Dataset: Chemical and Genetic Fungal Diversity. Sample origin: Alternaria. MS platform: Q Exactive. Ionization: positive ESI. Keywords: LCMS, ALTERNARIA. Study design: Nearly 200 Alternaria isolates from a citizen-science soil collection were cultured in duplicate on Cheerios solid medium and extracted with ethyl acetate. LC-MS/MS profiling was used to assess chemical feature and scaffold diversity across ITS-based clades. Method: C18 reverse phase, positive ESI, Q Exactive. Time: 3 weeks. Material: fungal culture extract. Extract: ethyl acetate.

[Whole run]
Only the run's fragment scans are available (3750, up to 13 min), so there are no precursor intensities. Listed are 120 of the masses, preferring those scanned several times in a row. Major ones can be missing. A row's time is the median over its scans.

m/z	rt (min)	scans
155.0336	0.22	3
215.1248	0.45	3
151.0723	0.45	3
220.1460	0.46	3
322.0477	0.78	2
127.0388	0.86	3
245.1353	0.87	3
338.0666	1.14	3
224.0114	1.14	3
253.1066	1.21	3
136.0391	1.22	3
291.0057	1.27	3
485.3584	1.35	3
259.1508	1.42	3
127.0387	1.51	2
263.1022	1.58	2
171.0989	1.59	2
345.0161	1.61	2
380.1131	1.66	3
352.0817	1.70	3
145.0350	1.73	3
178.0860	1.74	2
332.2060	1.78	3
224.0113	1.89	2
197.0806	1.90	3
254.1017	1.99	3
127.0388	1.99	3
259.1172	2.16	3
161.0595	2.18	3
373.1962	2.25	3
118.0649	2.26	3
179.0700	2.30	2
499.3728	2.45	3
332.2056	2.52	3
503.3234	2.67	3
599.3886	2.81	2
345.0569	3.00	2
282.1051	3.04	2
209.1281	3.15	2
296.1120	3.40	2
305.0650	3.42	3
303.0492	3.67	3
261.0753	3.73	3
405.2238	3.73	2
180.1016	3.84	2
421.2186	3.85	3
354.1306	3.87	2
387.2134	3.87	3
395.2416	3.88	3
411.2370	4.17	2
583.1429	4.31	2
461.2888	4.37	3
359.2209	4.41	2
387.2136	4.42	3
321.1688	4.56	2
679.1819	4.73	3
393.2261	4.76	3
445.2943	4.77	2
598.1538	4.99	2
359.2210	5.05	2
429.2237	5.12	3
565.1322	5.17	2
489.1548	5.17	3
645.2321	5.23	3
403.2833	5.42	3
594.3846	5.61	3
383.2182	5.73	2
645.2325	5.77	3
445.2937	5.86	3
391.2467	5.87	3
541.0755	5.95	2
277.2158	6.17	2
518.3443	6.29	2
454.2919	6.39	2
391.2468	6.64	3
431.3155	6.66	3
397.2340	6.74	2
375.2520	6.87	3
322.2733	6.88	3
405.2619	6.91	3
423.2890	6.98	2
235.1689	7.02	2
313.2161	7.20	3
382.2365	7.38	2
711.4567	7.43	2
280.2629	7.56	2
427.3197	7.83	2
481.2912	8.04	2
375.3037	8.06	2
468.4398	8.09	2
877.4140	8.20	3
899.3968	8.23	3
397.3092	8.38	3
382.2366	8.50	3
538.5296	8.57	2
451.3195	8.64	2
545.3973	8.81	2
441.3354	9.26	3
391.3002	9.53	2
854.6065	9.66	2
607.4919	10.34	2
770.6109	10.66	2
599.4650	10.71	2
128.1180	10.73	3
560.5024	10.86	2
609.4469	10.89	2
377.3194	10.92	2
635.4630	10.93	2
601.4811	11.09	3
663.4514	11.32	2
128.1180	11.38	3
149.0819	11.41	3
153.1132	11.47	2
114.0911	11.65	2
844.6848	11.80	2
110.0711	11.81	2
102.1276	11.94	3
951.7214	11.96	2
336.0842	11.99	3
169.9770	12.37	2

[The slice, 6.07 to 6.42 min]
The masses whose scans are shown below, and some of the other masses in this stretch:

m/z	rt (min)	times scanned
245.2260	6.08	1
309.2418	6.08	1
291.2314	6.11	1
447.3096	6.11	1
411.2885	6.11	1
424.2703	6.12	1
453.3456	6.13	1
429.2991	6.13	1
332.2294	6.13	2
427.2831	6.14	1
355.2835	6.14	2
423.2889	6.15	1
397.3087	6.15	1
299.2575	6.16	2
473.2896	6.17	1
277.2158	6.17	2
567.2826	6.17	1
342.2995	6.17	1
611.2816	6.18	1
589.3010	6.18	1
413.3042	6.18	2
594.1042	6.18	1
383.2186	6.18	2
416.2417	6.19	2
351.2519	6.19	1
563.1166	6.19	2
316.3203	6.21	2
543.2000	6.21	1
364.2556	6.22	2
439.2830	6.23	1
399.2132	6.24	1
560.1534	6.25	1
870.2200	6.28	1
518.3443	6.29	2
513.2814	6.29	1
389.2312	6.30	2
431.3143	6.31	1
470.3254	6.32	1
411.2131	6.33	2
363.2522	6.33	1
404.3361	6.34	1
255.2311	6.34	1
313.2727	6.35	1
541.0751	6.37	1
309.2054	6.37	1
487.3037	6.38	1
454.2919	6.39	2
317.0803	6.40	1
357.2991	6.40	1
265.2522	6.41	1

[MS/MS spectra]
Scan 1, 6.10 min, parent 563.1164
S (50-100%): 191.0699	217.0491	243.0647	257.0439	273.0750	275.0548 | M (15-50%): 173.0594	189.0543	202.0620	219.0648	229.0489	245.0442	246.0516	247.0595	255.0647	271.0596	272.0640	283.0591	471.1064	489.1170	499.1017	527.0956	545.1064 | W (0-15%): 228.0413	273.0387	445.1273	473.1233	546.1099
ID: C29H23O12+; most likely C29H22O12 as [M+H]+. No structure assigned.
Assigned peaks:
  545.1064 C29H21O11+ (loss of H2O)
  527.0956 C29H19O10+ (loss of 2 H2O)
  499.1017 C28H19O9+ (loss of CH2O2 + H2O)
  489.1170 C27H21O9+ (loss of C2H2O3)
  473.1233 C27H21O8+ (loss of C2H2O4)
  471.1064 C27H19O8+ (loss of C2H4O4)
  445.1273 C26H21O7+
  283.0591 C16H11O5+
  275.0548 C14H11O6+
  273.0750 C15H13O5+
  273.0387 C14H9O6+
  271.0596 C15H11O5+
  257.0439 C14H9O5+
  255.0647 C15H11O4+
  247.0595 C13H11O5+
  246.0516 C13H10O5+•
  245.0442 C13H9O5+
  243.0647 C14H11O4+
  229.0489 C13H9O4+
  219.0648 C12H11O4+
  217.0491 C12H9O4+
  202.0620 C12H10O3+•
  191.0699 C11H11O3+
  189.0543 C11H9O3+
  173.0594 C11H9O2+

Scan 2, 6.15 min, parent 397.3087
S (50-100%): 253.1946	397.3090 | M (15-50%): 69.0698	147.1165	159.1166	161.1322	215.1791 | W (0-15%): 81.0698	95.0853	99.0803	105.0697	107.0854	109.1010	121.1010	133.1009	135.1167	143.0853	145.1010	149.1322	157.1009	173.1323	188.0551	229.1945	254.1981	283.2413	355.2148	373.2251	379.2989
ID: The ion is C27H41O2+.
Assigned peaks:
  397.3090 C27H41O2+ precursor
  379.2989 C27H39O+ (loss of H2O)
  283.2413 C21H31+
  253.1946 C19H25+
  229.1945 C17H25+
  215.1791 C16H23+
  173.1323 C13H17+
  161.1322 C12H17+
  159.1166 C12H15+
  157.1009 C12H13+
  149.1322 C11H17+
  147.1165 C11H15+
  145.1010 C11H13+
  143.0853 C11H11+
  135.1167 C10H15+
  133.1009 C10H13+
  109.1010 C8H13+
  107.0854 C8H11+
  105.0697 C8H9+
  99.0803 C6H11O+
  95.0853 C7H11+
  81.0698 C6H9+
  69.0698 C5H9+

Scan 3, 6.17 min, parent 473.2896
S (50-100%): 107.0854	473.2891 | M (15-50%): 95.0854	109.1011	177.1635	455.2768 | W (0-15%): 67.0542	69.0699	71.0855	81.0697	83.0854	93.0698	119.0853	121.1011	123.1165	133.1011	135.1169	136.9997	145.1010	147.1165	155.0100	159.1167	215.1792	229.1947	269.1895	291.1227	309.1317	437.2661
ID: The ion is C28H41O6+.
Assigned peaks:
  473.2891 C28H41O6+ precursor
  455.2768 C28H39O5+ (loss of H2O)
  309.1317 C16H21O6+
  291.1227 C16H19O5+
  269.1895 C19H25O+
  229.1947 C17H25+
  215.1792 C16H23+
  177.1635 C13H21+
  159.1167 C12H15+
  147.1165 C11H15+
  145.1010 C11H13+
  135.1169 C10H15+
  133.1011 C10H13+
  123.1165 C9H15+
  119.0853 C9H11+
  109.1011 C8H13+
  107.0854 C8H11+
  95.0854 C7H11+
  93.0698 C7H9+
  83.0854 C6H11+
  81.0697 C6H9+
  71.0855 C5H11+
  69.0699 C5H9+
  67.0542 C5H7+

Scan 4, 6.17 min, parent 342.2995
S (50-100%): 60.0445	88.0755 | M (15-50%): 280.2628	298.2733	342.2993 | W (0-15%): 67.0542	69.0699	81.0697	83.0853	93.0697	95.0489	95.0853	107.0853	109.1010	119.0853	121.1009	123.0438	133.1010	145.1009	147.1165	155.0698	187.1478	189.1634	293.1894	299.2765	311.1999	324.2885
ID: Best ion formula, uncertain: C20H40NO3+.
Assigned peaks:
  342.2993 C20H40NO3+ precursor
  324.2885 C20H38NO2+ (loss of H2O)
  298.2733 C18H36NO2+ (loss of C2H4O)
  280.2628 C18H34NO+ (loss of C2H6O2)
  187.1478 C14H19+
  155.0698 C8H11O3+
  147.1165 C11H15+
  145.1009 C11H13+
  133.1010 C10H13+
  123.0438 C7H7O2+
  119.0853 C9H11+
  109.1010 C8H13+
  107.0853 C8H11+
  95.0853 C7H11+
  95.0489 C6H7O+
  93.0697 C7H9+
  88.0755 C4H10NO+
  83.0853 C6H11+
  81.0697 C6H9+
  69.0699 C5H9+
  67.0542 C5H7+
  60.0445 C2H6NO+

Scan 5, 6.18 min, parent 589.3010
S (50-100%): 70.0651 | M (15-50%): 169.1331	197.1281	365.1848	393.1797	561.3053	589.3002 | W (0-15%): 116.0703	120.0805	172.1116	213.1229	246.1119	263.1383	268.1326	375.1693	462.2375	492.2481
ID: C33H41N4O6+; most likely C33H40N4O6 as [M+H]+. No structure assigned. Class: Peptidomimetics.
Assigned peaks:
  589.3002 C33H41N4O6+ precursor
  561.3053 C32H41N4O5+ (loss of CO)
  492.2481 C28H34N3O5+ (loss of C5H7NO)
  462.2375 C27H32N3O4+
  393.1797 C23H25N2O4+
  375.1693 C23H23N2O3+
  365.1848 C22H25N2O3+
  268.1326 C17H18NO2+
  263.1383 C14H19N2O3+
  246.1119 C14H16NO3+
  213.1229 C10H17N2O3+
  197.1281 C10H17N2O2+
  172.1116 C12H14N+
  169.1331 C9H17N2O+
  120.0805 C8H10N+
  116.0703 C5H10NO2+
  70.0651 C4H8N+
Chance of each structure for C33H40N4O6 [M+H]+:
  CC(C)C1NC(=O)C2CCCN2C(=O)C(Cc2ccccc2)NC(=O)C(Cc2ccccc2)OC(=O)C2CCCN2C1=O (in silico): 0.21
  other: 0.79

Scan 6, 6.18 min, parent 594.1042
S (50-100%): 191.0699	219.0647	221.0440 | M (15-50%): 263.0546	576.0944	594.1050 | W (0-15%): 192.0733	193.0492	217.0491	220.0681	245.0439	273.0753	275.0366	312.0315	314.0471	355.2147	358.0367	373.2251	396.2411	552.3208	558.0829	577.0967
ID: Precursor loses H2O to 576.0944. Ranked ion formulas (unconfirmed): C20H24N3O18+, score 0.22. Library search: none.

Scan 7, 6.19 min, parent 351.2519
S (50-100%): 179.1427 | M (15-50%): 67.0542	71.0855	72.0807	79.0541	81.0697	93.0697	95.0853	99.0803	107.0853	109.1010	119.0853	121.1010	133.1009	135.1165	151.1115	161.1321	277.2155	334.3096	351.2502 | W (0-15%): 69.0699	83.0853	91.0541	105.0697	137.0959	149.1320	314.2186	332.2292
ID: The ion is C21H35O4+.
Assigned peaks:
  351.2502 C21H35O4+ precursor
  277.2155 C18H29O2+ (loss of C3H6O2)
  179.1427 C12H19O+
  161.1321 C12H17+
  151.1115 C10H15O+
  149.1320 C11H17+
  137.0959 C9H13O+
  135.1165 C10H15+
  133.1009 C10H13+
  119.0853 C9H11+
  109.1010 C8H13+
  107.0853 C8H11+
  105.0697 C8H9+
  99.0803 C6H11O+
  95.0853 C7H11+
  93.0697 C7H9+
  91.0541 C7H7+
  83.0853 C6H11+
  81.0697 C6H9+
  79.0541 C6H7+
  71.0855 C5H11+
  69.0699 C5H9+
  67.0542 C5H7+

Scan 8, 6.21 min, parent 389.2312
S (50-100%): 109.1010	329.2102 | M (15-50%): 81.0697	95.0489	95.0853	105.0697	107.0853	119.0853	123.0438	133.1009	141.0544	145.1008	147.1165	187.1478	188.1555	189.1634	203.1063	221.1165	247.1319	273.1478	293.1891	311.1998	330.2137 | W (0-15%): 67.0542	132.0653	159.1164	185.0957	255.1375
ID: The ion is C23H33O5+.
Assigned peaks:
  329.2102 C21H29O3+ (loss of C2H4O2)
  311.1998 C21H27O2+ (loss of C2H6O3)
  293.1891 C21H25O+
  273.1478 C17H21O3+
  255.1375 C17H19O2+
  247.1319 C15H19O3+
  221.1165 C13H17O3+
  203.1063 C13H15O2+
  189.1634 C14H21+
  188.1555 C14H20+•
  187.1478 C14H19+
  185.0957 C13H13O+
  159.1164 C12H15+
  147.1165 C11H15+
  145.1008 C11H13+
  141.0544 C7H9O3+
  133.1009 C10H13+
  123.0438 C7H7O2+
  119.0853 C9H11+
  109.1010 C8H13+
  107.0853 C8H11+
  105.0697 C8H9+
  95.0853 C7H11+
  95.0489 C6H7O+
  81.0697 C6H9+
  67.0542 C5H7+

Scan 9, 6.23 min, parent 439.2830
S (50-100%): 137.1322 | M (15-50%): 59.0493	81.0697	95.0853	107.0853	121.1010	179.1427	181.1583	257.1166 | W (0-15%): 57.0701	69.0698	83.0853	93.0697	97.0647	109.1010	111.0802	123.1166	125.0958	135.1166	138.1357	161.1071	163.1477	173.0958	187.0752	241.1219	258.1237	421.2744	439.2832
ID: The ion is C28H39O4+.
Assigned peaks:
  439.2832 C28H39O4+ precursor
  258.1237 C16H18O3+•
  257.1166 C16H17O3+
  241.1219 C16H17O2+
  187.0752 C12H11O2+
  181.1583 C12H21O+
  179.1427 C12H19O+
  173.0958 C12H13O+
  163.1477 C12H19+
  137.1322 C10H17+
  135.1166 C10H15+
  125.0958 C8H13O+
  123.1166 C9H15+
  111.0802 C7H11O+
  109.1010 C8H13+
  107.0853 C8H11+
  97.0647 C6H9O+
  95.0853 C7H11+
  93.0697 C7H9+
  83.0853 C6H11+
  81.0697 C6H9+
  69.0698 C5H9+
  59.0493 C3H7O+
  57.0701 C4H9+

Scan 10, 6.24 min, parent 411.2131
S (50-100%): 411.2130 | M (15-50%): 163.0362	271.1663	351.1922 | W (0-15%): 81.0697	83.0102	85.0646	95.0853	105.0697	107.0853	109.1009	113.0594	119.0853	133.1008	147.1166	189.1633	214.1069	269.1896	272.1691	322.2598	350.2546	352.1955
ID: C23H32NaO5+; most likely C23H32O5 as [M+Na]+. No structure assigned.
Assigned peaks:
  411.2130 C23H32NaO5+ precursor
  351.1922 C21H28NaO3+ (loss of C2H4O2)
  271.1663 C16H24NaO2+
  269.1896 C19H25O+
  189.1633 C14H21+
  163.0362 C7H8NaO3+
  147.1166 C11H15+
  133.1008 C10H13+
  119.0853 C9H11+
  113.0594 C6H9O2+
  109.1009 C8H13+
  107.0853 C8H11+
  105.0697 C8H9+
  95.0853 C7H11+
  85.0646 C5H9O+
  83.0102 C2H4NaO2+
  81.0697 C6H9+
Chance of each structure for C23H32O5 [M+Na]+:
  Tricycloalternarene b, CC(=O)OCC(C)=CCCC(C)C1=CCC2(C)OC3=C(CC12)C(=O)C(O)CC3: 0.11
  other: 0.89

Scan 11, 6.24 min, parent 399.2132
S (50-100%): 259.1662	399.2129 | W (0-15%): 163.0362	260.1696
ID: The ion is C22H32NaO5+.
Assigned peaks:
  399.2129 C22H32NaO5+ precursor
  259.1662 C15H24NaO2+
  163.0362 C7H8NaO3+

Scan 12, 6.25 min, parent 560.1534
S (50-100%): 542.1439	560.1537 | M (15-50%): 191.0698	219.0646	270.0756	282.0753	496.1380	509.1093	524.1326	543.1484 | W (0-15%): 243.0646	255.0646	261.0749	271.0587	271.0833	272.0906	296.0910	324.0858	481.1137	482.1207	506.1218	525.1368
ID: The ion is C30H26NO10+.
Assigned peaks:
  560.1537 C30H26NO10+ precursor
  542.1439 C30H24NO9+ (loss of H2O)
  524.1326 C30H22NO8+ (loss of 2 H2O)
  509.1093 C29H19NO8+•
  506.1218 C30H20NO7+ (loss of 3 H2O)
  496.1380 C29H22NO7+ (loss of CH2O2 + H2O)
  324.0858 C18H14NO5+
  296.0910 C17H14NO4+
  282.0753 C16H12NO4+
  272.0906 C15H14NO4+
  271.0587 C15H11O5+
  270.0756 C15H12NO4+
  261.0749 C14H13O5+
  255.0646 C15H11O4+
  243.0646 C14H11O4+
  219.0646 C12H11O4+
  191.0698 C11H11O3+

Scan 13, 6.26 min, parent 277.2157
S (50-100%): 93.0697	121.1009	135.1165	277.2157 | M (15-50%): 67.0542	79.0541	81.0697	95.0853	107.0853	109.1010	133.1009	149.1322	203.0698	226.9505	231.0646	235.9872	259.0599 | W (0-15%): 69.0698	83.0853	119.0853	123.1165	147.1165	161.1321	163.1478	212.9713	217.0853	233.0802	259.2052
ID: The ion is C18H29O2+. Class: Fatty Acyls.
Assigned peaks:
  277.2157 C18H29O2+ precursor
  259.2052 C18H27O+ (loss of H2O)
  163.1478 C12H19+
  161.1321 C12H17+
  149.1322 C11H17+
  147.1165 C11H15+
  135.1165 C10H15+
  133.1009 C10H13+
  123.1165 C9H15+
  119.0853 C9H11+
  109.1010 C8H13+
  107.0853 C8H11+
  95.0853 C7H11+
  93.0697 C7H9+
  83.0853 C6H11+
  81.0697 C6H9+
  79.0541 C6H7+
  69.0698 C5H9+
  67.0542 C5H7+

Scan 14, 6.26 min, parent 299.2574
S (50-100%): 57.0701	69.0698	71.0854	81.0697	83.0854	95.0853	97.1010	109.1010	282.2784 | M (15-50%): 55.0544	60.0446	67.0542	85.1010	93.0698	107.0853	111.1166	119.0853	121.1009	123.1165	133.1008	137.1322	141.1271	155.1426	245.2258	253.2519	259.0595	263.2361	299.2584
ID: The ion is C18H35O3+. Class: Fatty Acyls.
Assigned peaks:
  299.2584 C18H35O3+ precursor
  263.2361 C18H31O+ (loss of 2 H2O)
  253.2519 C17H33O+ (loss of CH2O2)
  245.2258 C18H29+ (loss of 3 H2O)
  155.1426 C10H19O+
  141.1271 C9H17O+
  137.1322 C10H17+
  133.1008 C10H13+
  123.1165 C9H15+
  119.0853 C9H11+
  111.1166 C8H15+
  109.1010 C8H13+
  107.0853 C8H11+
  97.1010 C7H13+
  95.0853 C7H11+
  93.0698 C7H9+
  85.1010 C6H13+
  83.0854 C6H11+
  81.0697 C6H9+
  71.0854 C5H11+
  69.0698 C5H9+
  67.0542 C5H7+
  57.0701 C4H9+
  55.0544 C4H7+

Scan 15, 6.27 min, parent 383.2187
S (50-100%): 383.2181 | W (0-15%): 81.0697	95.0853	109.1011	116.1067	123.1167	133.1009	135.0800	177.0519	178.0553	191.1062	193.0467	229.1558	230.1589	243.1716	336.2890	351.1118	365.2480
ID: C22H32NaO4+; most likely C22H32O4 as [M+Na]+. No structure assigned.
Assigned peaks:
  383.2181 C22H32NaO4+ precursor
  243.1716 C15H24NaO+
  229.1558 C14H22NaO+
  193.0467 C8H10NaO4+
  191.1062 C12H15O2+
  177.0519 C8H10NaO3+
  135.0800 C9H11O+
  133.1009 C10H13+
  123.1167 C9H15+
  109.1011 C8H13+
  95.0853 C7H11+
  81.0697 C6H9+
Chance of each structure for C22H32O4 [M+Na]+:
  Guignardone Y, COC1CC(O)C2=C(CC3C(C(C)=CCC=C(C)C)CCC3(C)O2)C1=O: 0.06
  Tricycloalternarene 10b, COC1CCC2=C(CC3C(C(C)CCC=C(C)CO)=CCC3(C)O2)C1=O: 0.04
  other: 0.90

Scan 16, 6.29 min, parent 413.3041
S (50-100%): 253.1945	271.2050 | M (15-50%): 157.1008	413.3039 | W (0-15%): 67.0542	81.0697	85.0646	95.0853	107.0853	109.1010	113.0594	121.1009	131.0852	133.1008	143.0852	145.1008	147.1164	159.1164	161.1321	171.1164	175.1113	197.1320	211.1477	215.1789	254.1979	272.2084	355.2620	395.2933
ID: The ion is C27H41O3+. Class: Steroids and steroid derivatives.
Assigned peaks:
  413.3039 C27H41O3+ precursor
  395.2933 C27H39O2+ (loss of H2O)
  355.2620 C24H35O2+ (loss of C3H6O)
  271.2050 C19H27O+
  253.1945 C19H25+
  215.1789 C16H23+
  211.1477 C16H19+
  197.1320 C15H17+
  175.1113 C12H15O+
  171.1164 C13H15+
  161.1321 C12H17+
  159.1164 C12H15+
  157.1008 C12H13+
  147.1164 C11H15+
  145.1008 C11H13+
  143.0852 C11H11+
  133.1008 C10H13+
  131.0852 C10H11+
  113.0594 C6H9O2+
  109.1010 C8H13+
  107.0853 C8H11+
  95.0853 C7H11+
  85.0646 C5H9O+
  81.0697 C6H9+
  67.0542 C5H7+

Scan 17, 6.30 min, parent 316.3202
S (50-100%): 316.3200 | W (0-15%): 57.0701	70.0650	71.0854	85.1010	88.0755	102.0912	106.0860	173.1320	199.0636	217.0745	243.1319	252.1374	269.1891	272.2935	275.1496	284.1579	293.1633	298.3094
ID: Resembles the [M+H]+ spectrum of Lauryldiethanolamine (CCCCCCCCCCCCN(CCO)CCO, m/z 274.2741); the precursor differs by +C3H6. So [M+H]+ of C19H41NO2. The formula is firmer than the structure.
Assigned peaks:
  316.3200 C19H42NO2+ precursor
  298.3094 C19H40NO+ (loss of H2O)
  272.2935 C17H38NO+ (loss of C2H4O)
  106.0860 C4H12NO2+
  102.0912 C5H12NO+
  88.0755 C4H10NO+
  85.1010 C6H13+
  71.0854 C5H11+
  70.0650 C4H8N+
  57.0701 C4H9+

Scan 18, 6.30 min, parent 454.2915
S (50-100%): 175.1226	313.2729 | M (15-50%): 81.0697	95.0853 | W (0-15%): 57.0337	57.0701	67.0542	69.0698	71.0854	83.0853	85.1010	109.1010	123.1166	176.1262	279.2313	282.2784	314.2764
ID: Level 3: LPE 16:0 | C21H44NO7P | [M+H]+.
Assigned peaks:
  313.2729 C19H37O3+
  282.2784 C18H36NO+
  279.2313 C18H31O2+
  123.1166 C9H15+
  109.1010 C8H13+
  95.0853 C7H11+
  85.1010 C6H13+
  83.0853 C6H11+
  81.0697 C6H9+
  71.0854 C5H11+
  69.0698 C5H9+
  67.0542 C5H7+
  57.0701 C4H9+
  57.0337 C3H5O+

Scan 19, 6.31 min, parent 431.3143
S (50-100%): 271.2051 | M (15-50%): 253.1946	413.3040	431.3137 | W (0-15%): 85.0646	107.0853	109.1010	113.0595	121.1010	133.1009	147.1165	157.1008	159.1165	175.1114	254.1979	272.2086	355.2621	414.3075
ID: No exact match. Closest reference: diosgenin, CC1CCC2(OC1)OC1CC3C4CC=C5CC(O)CCC5(C)C4CCC3(C)C1C2C ([M+H]+ 415.3207), shifted by +15.9949 (+O). Ion C27H43O4+, neutral C27H42O4. Reads as an extra oxygen (hydroxylated or oxidized form). The scaffold is a hypothesis.
Assigned peaks:
  431.3137 C27H43O4+ precursor
  271.2051 C19H27O+
  253.1946 C19H25+
  175.1114 C12H15O+
  159.1165 C12H15+
  157.1008 C12H13+
  147.1165 C11H15+
  133.1009 C10H13+
  109.1010 C8H13+
  107.0853 C8H11+

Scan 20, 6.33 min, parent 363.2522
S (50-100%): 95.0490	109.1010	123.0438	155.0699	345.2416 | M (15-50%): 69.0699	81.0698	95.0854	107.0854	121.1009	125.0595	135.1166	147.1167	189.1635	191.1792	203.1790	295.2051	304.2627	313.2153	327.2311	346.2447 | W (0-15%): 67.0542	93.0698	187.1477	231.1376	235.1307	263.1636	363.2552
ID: The ion is C22H35O4+. Class: Prenol lipids.
Assigned peaks:
  363.2552 C22H35O4+ precursor
  345.2416 C22H33O3+ (loss of H2O)
  327.2311 C22H31O2+ (loss of 2 H2O)
  313.2153 C21H29O2+
  295.2051 C21H27O+
  263.1636 C16H23O3+
  231.1376 C15H19O2+
  203.1790 C15H23+
  191.1792 C14H23+
  189.1635 C14H21+
  187.1477 C14H19+
  155.0699 C8H11O3+
  147.1167 C11H15+
  135.1166 C10H15+
  125.0595 C7H9O2+
  123.0438 C7H7O2+
  109.1010 C8H13+
  107.0854 C8H11+
  95.0854 C7H11+
  95.0490 C6H7O+
  93.0698 C7H9+
  81.0698 C6H9+
  69.0699 C5H9+
  67.0542 C5H7+

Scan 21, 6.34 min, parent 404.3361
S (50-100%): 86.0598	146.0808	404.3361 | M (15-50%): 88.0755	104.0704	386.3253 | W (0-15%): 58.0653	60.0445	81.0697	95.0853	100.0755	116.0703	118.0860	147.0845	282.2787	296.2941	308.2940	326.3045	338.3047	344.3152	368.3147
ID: The ion is C22H46NO5+.
Assigned peaks:
  404.3361 C22H46NO5+ precursor
  386.3253 C22H44NO4+ (loss of H2O)
  368.3147 C22H42NO3+ (loss of 2 H2O)
  344.3152 C20H42NO3+ (loss of C2H4O2)
  338.3047 C21H40NO2+
  326.3045 C20H40NO2+ (loss of C2H6O3)
  308.2940 C20H38NO+
  296.2941 C19H38NO+
  282.2787 C18H36NO+
  146.0808 C6H12NO3+
  118.0860 C5H12NO2+
  116.0703 C5H10NO2+
  104.0704 C4H10NO2+
  100.0755 C5H10NO+
  95.0853 C7H11+
  88.0755 C4H10NO+
  86.0598 C4H8NO+
  81.0697 C6H9+
  60.0445 C2H6NO+
  58.0653 C3H8N+

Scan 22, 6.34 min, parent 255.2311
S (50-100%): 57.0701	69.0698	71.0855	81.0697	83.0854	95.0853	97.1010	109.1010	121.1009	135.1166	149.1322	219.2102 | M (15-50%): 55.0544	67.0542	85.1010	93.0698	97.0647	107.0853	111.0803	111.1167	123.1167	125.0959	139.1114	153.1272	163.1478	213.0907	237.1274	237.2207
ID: The ion is C16H31O2+. Class: Fatty Acyls.
Assigned peaks:
  237.2207 C16H29O+ (loss of H2O)
  219.2102 C16H27+ (loss of 2 H2O)
  153.1272 C10H17O+
  139.1114 C9H15O+
  135.1166 C10H15+
  125.0959 C8H13O+
  123.1167 C9H15+
  111.1167 C8H15+
  111.0803 C7H11O+
  109.1010 C8H13+
  107.0853 C8H11+
  97.1010 C7H13+
  97.0647 C6H9O+
  95.0853 C7H11+
  93.0698 C7H9+
  85.1010 C6H13+
  83.0854 C6H11+
  81.0697 C6H9+
  71.0855 C5H11+
  69.0698 C5H9+
  67.0542 C5H7+
  57.0701 C4H9+
  55.0544 C4H7+

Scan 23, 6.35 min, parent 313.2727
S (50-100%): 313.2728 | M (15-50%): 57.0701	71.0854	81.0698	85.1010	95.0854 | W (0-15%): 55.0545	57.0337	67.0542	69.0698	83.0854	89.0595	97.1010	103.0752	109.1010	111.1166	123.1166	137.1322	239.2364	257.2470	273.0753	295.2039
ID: The ion is C19H37O3+. Class: Glycerolipids. May be an in-source fragment.
Assigned peaks:
  313.2728 C19H37O3+ precursor
  257.2470 C16H33O2+ (loss of C3H4O)
  239.2364 C16H31O+ (loss of C3H6O2)
  137.1322 C10H17+
  123.1166 C9H15+
  111.1166 C8H15+
  109.1010 C8H13+
  103.0752 C5H11O2+
  97.1010 C7H13+
  95.0854 C7H11+
  85.1010 C6H13+
  83.0854 C6H11+
  81.0698 C6H9+
  71.0854 C5H11+
  69.0698 C5H9+
  67.0542 C5H7+
  57.0701 C4H9+
  57.0337 C3H5O+
  55.0545 C4H7+

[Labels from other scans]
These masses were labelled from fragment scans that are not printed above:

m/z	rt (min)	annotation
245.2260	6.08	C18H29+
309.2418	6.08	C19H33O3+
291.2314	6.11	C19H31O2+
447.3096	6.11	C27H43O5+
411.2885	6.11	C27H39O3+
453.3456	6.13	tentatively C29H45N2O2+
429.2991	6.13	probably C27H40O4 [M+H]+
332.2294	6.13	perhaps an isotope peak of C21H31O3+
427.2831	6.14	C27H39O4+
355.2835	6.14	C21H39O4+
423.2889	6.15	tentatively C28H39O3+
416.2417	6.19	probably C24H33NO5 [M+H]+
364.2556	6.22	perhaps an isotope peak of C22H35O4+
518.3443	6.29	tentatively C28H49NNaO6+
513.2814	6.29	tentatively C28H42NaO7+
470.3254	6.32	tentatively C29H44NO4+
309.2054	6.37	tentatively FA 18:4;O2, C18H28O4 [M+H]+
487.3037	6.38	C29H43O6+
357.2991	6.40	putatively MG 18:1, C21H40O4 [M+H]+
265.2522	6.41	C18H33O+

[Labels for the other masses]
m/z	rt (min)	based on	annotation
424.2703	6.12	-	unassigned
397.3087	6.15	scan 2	C27H41O2+
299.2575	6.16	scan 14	C18H35O3+
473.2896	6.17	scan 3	C28H41O6+
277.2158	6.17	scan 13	C18H29O2+
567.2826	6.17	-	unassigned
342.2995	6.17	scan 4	tentatively C20H40NO3+
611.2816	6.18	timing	probably [M+Na]+ of the molecule that gives 589.3010 (C33H40N4O6)
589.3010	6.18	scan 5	probably C33H40N4O6 [M+H]+
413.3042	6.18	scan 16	C27H41O3+
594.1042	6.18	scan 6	unassigned
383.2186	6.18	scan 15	probably C22H32O4 [M+Na]+
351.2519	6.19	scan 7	C21H35O4+
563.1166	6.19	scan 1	probably C29H22O12 [M+H]+
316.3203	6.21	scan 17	probably C19H41NO2 [M+H]+
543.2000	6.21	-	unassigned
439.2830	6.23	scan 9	C28H39O4+
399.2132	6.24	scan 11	C22H32NaO5+
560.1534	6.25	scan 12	C30H26NO10+
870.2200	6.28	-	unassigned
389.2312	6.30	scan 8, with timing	probably [M+H]+ of the molecule that gives 411.2131 (C23H32O5)
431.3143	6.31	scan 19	probably C27H42O4 [M+H]+
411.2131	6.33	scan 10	probably C23H32O5 [M+Na]+
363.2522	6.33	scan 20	C22H35O4+
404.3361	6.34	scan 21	C22H46NO5+
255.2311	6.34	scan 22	C16H31O2+
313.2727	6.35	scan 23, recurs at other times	C19H37O3+ (perhaps background, or a peak's tail)
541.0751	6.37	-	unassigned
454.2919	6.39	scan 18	LPE 16:0, C21H44NO7P [M+H]+
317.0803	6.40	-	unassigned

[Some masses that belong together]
- At 6.18 min, 2 masses probably come from one molecule, C33H40N4O6: 589.3010 [M+H]+ and 611.2816 [M+Na]+.
- At 6.33 min, 2 masses probably come from one molecule, C23H32O5: 411.2131 [M+Na]+ and 389.2312 [M+H]+.